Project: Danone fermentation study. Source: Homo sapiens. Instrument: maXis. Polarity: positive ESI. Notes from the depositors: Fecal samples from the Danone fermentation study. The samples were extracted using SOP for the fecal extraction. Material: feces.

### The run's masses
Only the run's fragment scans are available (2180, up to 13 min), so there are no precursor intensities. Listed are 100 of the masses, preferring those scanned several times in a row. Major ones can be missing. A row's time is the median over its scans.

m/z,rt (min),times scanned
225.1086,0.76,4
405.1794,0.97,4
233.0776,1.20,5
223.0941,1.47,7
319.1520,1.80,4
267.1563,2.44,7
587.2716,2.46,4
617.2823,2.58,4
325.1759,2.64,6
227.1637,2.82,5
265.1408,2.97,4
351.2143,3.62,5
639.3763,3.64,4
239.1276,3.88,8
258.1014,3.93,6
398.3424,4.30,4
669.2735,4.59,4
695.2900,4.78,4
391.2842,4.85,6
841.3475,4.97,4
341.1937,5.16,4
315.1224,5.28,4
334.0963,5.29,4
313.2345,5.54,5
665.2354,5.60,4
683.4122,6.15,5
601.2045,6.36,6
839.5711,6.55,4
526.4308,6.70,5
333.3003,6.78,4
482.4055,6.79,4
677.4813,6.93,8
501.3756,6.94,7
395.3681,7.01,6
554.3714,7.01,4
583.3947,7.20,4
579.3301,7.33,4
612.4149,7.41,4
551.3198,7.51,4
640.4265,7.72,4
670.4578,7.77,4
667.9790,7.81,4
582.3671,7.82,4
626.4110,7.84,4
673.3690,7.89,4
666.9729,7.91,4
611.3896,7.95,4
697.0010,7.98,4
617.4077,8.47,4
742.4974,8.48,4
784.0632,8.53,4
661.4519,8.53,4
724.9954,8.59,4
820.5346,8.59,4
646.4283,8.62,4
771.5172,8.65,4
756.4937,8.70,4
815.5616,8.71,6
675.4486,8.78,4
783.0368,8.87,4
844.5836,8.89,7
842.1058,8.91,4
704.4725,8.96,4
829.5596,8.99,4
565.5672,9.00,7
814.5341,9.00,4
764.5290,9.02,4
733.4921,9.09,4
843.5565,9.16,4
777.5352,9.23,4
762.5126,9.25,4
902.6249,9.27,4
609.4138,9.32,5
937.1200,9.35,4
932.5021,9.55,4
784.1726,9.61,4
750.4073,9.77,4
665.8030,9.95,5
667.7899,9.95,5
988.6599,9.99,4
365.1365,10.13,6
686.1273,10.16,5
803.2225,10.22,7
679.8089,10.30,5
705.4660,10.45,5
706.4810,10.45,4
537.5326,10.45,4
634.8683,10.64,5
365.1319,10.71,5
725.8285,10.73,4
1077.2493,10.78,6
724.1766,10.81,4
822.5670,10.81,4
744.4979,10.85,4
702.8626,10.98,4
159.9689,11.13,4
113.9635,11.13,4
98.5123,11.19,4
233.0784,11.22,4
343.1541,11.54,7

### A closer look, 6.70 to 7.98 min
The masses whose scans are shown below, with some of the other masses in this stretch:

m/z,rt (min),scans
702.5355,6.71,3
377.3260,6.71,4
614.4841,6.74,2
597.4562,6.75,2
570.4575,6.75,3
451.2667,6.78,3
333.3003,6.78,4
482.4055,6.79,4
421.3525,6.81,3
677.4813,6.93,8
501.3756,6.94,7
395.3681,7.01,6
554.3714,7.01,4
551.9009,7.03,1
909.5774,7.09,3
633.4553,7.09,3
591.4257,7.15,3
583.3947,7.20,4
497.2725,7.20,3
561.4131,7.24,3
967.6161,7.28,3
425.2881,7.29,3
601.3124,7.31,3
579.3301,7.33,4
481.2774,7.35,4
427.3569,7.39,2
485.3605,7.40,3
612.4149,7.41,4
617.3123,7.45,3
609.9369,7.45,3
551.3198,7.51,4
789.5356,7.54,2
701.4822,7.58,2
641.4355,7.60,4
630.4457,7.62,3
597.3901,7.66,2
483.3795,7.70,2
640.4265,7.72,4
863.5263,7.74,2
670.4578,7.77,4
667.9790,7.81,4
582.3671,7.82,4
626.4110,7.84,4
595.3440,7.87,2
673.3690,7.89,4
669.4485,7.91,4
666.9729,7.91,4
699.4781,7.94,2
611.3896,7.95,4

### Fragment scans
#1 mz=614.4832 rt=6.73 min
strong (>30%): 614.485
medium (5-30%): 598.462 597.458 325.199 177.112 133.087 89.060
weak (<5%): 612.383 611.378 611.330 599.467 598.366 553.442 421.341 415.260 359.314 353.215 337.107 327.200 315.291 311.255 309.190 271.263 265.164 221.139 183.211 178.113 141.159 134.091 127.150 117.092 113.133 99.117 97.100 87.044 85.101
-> Tentatively CCCCCCCCCCCCCOCCOCCOCCOCCOCCOCCOCCOCCOCCO or a related isomer (C31H64O10, [M+NH4]+).
Ranked candidates for C31H64O10 [M+NH4]+: CCCCCCCCCCCCCOCCOCCOCCOCCOCCOCCOCCOCCOCCO: 0.37 | CC(C)CCCCCCCCCCOCCOCCOCCOCCOCCOCCOCCOCCOCCO: 0.06 | CCCCCCCCCCC(C)COCCOCCOCCOCCOCCOCCOCCOCCOCCO: 0.04 | not listed: 0.53
Peak assignments: 85.101 C6H13+ | 89.060 C4H9O2+ | 99.117 C7H15+ | 113.133 C8H17+ | 177.112 C8H17O4+ | 183.211 C13H27+ | 221.139 C10H21O5+ | 271.263 C17H35O2+ | 315.291 C22H37N+• | 325.199 C18H29O5+ | 597.458 C31H65O10+ | 614.485 precursor

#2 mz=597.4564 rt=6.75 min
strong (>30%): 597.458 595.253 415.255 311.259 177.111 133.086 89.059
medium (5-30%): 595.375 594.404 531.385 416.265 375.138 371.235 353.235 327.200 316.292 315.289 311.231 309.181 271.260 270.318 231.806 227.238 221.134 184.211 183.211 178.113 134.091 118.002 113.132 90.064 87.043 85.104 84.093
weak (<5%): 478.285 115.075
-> Elutes with scan 1, and together they fit one molecule, C31H64O10, as [M+NH4]+ there and [M+H]+ here. That would make the ion C31H65O10+.
Ranked candidates for C31H64O10 [M+H]+: CCCCCCCCCCCCCOCCOCCOCCOCCOCCOCCOCCOCCOCCO: 0.08 | CCCCCCCC(CCCCC)OCCOCCOCCOCCOCCOCCOCCOCCOCCO: 0.03 | not listed: 0.89
Peak assignments: 87.043 C4H7O2+ | 89.059 C4H9O2+ | 113.132 C8H17+ | 115.075 C6H11O2+ | 133.086 C6H13O3+ | 183.211 C13H27+ | 311.259 C19H35O3+ | 315.289 C19H39O3+ | 327.200 C14H31O8+ | 415.255 C18H39O10+ | 597.458 precursor

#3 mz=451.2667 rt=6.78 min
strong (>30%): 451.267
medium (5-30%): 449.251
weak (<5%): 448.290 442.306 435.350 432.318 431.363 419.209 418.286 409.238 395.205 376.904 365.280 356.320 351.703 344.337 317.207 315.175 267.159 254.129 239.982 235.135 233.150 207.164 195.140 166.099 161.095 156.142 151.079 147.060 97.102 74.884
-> Neutral losses: C4H8 to 395.205. By mass alone: 97.102 C7H13+.

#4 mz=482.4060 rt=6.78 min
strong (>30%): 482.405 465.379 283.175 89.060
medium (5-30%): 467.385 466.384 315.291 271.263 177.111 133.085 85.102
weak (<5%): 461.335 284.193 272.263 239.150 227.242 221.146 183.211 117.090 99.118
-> C25H56NO7+; most likely C25H52O7 as [M+NH4]+. No structure assigned.
Ranked candidates for C25H52O7 [M+NH4]+: CCCCCCCCCCCCCOCCOCCOCCOCCOCCOCCO: 0.33 | CC(C)CCCCCCCCCCOCCOCCOCCOCCOCCOCCO: 0.15 | not listed: 0.52
Peak assignments: 85.102 C6H13+ | 183.211 C13H27+ | 283.175 C12H27O7+ | 465.379 C25H53O7+ | 482.405 precursor

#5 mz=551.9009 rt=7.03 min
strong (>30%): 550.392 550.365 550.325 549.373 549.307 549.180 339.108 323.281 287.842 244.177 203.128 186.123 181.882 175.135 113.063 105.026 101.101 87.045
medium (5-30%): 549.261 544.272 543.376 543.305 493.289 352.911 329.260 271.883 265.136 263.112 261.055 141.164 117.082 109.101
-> By mass alone: 141.164 C10H21+, 109.101 C8H13+, 87.045 C4H7O2+.

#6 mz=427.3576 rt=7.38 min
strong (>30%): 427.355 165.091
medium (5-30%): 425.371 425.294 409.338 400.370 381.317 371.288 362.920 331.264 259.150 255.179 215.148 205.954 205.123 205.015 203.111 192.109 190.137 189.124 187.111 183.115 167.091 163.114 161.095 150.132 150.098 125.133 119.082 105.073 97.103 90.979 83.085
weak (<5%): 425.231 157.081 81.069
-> C29H47O2+; most likely C29H46O2 as [M+H]+. No structure assigned.
Ranked candidates for C29H46O2 [M+H]+: CC(C)=CCCC(C)=CCCC(C)CCCC1(C)CCc2c(C)c(O)c(C)c(C)c2O1: 0.31 | C=CC(C(C)CCC=C(C)CCCC(C)C)C1(C)CCc2c(C)c(O)c(C)c(C)c2O1: 0.09 | Cc1c(C)c2c(c(C)c1O)CCC(C)(CCCC(C)CC=CC(C)C=CCC(C)C)O2: 0.08 | CC(C)=CCCC(C)CCCC(C)=CCCC1(C)CCc2c(C)c(O)c(C)c(C)c2O1 (in silico): 0.03 | not listed: 0.49
Peak assignments: 81.069 C6H9+ | 83.085 C6H11+ | 125.133 C9H17+ | 161.095 C11H13O+ | 165.091 C10H13O2+ | 187.111 C13H15O+ | 331.264 C22H35O2+ | 381.317 C27H41O+ | 427.355 precursor

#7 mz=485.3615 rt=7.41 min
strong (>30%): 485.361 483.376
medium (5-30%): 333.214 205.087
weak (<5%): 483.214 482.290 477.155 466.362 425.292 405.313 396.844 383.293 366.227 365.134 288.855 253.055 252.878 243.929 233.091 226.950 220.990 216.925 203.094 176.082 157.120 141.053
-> Best ion formula, uncertain: C31H49O4+. A better scan would help confirm this.

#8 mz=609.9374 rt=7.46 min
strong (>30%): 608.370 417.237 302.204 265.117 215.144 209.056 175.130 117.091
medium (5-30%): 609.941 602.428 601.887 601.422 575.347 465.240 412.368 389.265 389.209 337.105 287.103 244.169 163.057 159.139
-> By mass alone: 159.139 C9H19O2+, 117.091 C6H13O2+.

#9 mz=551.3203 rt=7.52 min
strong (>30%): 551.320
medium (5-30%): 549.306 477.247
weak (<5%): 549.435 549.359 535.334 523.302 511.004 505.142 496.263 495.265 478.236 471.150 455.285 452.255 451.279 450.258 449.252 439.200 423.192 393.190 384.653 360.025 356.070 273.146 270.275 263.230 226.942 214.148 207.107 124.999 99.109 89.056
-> Best ion formula, uncertain: C28H48NaO9+. This ion alone may not settle the call.

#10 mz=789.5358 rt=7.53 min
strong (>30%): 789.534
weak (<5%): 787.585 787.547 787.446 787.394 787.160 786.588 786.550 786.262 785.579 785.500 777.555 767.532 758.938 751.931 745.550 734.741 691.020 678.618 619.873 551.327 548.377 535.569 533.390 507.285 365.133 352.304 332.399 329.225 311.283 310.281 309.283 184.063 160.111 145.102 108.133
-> Best ion formula, uncertain: C40H78NaO13+. This ion alone may not settle the call.

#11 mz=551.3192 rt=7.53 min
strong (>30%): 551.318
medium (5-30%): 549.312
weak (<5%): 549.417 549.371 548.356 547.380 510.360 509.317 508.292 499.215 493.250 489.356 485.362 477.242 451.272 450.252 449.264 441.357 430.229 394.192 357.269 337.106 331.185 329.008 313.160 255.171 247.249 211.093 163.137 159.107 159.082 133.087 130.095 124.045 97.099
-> Best ion formula, uncertain: C28H48NaO9+. This ion alone may not settle the call.

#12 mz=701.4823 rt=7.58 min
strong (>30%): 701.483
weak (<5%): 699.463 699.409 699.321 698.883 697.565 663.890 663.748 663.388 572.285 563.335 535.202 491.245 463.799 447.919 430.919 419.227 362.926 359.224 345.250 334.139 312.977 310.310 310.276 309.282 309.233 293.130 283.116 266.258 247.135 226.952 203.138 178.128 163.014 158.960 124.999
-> Best ion formula, uncertain: C36H70NaO11+. A better scan would help confirm this.

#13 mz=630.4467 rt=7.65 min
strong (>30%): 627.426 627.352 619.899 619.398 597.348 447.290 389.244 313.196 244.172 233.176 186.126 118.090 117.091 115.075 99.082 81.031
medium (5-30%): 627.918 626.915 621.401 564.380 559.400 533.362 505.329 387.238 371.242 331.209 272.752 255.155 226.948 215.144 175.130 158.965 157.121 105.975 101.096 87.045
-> Tentative formulas, best first: C32H66NNaO7P+ 0.23. By mass alone: 115.075 C6H11O2+, 87.045 C4H7O2+.

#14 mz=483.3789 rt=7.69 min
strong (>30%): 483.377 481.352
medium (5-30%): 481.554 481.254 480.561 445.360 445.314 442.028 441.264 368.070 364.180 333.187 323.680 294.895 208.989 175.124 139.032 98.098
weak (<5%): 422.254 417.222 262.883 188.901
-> Best ion formula, uncertain: C30H52NaO3+. A better scan would help confirm this.

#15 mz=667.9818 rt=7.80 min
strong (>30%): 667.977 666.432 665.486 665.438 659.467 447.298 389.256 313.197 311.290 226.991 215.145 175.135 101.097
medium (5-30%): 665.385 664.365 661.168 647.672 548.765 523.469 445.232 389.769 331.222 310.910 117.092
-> By mass alone: 117.092 C6H13O2+, 101.097 C6H13O+.

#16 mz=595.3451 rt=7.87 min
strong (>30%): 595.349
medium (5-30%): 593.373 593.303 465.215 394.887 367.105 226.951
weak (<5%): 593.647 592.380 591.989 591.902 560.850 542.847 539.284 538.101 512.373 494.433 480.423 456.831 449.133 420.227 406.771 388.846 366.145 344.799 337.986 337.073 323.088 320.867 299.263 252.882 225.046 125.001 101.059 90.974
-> Best ion formula, uncertain: C30H52NaO10+. This ion alone may not settle the call.

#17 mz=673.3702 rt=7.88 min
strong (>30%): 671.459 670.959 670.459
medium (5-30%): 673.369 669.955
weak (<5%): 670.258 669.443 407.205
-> Best ion formula, uncertain: C39H54NaO8+. This ion alone may not settle the call. Much of the strong signal is not assigned to this ion.

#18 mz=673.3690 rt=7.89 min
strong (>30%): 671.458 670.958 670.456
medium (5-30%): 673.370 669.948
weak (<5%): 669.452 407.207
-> Best ion formula, uncertain: C39H54NaO8+. This ion alone may not settle the call. Much of the strong signal is not assigned to this ion.

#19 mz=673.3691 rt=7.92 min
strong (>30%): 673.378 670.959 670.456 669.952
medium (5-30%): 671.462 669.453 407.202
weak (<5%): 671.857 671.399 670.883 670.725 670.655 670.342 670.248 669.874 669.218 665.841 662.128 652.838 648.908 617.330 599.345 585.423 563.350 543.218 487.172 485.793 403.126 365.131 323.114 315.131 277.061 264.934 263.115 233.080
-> Best ion formula, uncertain: C39H54NaO8+. This ion alone may not settle the call. Much of the strong signal is not assigned to this ion.

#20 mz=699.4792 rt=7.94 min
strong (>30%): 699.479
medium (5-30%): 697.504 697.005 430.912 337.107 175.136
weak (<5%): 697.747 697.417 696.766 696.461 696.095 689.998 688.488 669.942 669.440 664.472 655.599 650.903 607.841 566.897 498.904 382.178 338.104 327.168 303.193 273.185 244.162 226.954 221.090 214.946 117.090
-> Best ion formula, uncertain: C40H68NaO8+. This ion alone may not settle the call.

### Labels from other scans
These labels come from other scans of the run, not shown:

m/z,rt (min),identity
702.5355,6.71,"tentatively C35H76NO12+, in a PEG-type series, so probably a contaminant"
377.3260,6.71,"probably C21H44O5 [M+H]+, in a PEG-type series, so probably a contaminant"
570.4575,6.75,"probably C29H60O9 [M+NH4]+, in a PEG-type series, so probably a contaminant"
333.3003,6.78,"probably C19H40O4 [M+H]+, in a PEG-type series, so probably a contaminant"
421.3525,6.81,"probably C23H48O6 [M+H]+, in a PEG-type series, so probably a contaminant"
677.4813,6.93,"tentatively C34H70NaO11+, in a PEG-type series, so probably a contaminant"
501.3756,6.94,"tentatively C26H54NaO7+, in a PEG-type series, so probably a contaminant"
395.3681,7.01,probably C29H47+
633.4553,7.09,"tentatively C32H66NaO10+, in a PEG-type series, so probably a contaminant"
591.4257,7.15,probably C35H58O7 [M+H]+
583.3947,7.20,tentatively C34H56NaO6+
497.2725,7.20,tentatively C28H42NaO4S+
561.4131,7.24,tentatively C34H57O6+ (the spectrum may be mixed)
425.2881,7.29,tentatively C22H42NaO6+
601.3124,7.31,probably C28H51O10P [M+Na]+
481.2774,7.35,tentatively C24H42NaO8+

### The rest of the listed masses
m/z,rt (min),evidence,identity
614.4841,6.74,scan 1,"tentatively CCCCCCCCCCCCCOCCOCCOCCOCCOCCOCCOCCOCCOCCO or an isomer, C31H64O10 [M+NH4]+, usually a lab contaminant"
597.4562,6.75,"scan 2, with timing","probably [M+H]+ of the molecule that gives 614.4841 (tentatively CCCCCCCCCCCCCOCCOCCOCCOCCOCCOCCOCCOCCOCCO or an isomer), usually a lab contaminant"
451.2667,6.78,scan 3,unknown
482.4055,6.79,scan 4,"probably C25H52O7 [M+NH4]+, in a PEG-type series, so probably a contaminant"
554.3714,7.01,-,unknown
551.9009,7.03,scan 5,unknown
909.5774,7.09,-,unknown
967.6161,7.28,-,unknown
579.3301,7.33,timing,probably [M+H]+ of the molecule that gives 601.3124 (C28H51O10P)
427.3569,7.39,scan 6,probably C29H46O2 [M+H]+
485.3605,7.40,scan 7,tentatively C31H49O4+
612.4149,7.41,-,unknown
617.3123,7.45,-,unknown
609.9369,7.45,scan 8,unknown
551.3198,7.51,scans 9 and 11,tentatively C28H48NaO9+
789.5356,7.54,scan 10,"tentatively C40H78NaO13+, in a PEG-type series, so probably a contaminant"
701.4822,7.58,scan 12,"tentatively C36H70NaO11+, in a PEG-type series, so probably a contaminant"
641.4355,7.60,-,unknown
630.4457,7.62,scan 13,unknown
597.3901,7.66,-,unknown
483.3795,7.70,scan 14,tentatively C30H52NaO3+
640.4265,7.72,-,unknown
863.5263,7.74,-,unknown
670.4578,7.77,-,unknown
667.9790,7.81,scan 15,unknown
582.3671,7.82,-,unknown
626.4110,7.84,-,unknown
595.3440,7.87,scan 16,tentatively C30H52NaO10+
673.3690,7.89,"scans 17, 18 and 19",tentatively C39H54NaO8+ (the spectrum may be mixed)
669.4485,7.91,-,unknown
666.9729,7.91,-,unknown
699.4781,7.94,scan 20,tentatively C40H68NaO8+
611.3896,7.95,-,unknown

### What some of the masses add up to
- At 6.74 min, 2 masses probably come from one molecule, tentatively CCCCCCCCCCCCCOCCOCCOCCOCCOCCOCCOCCOCCOCCO or an isomer (C31H64O10), usually a lab contaminant: 614.4841 [M+NH4]+ and 597.4562 [M+H]+.
- At 7.31 min, 2 masses probably come from one molecule, C28H51O10P: 601.3124 [M+Na]+ and 579.3301 [M+H]+.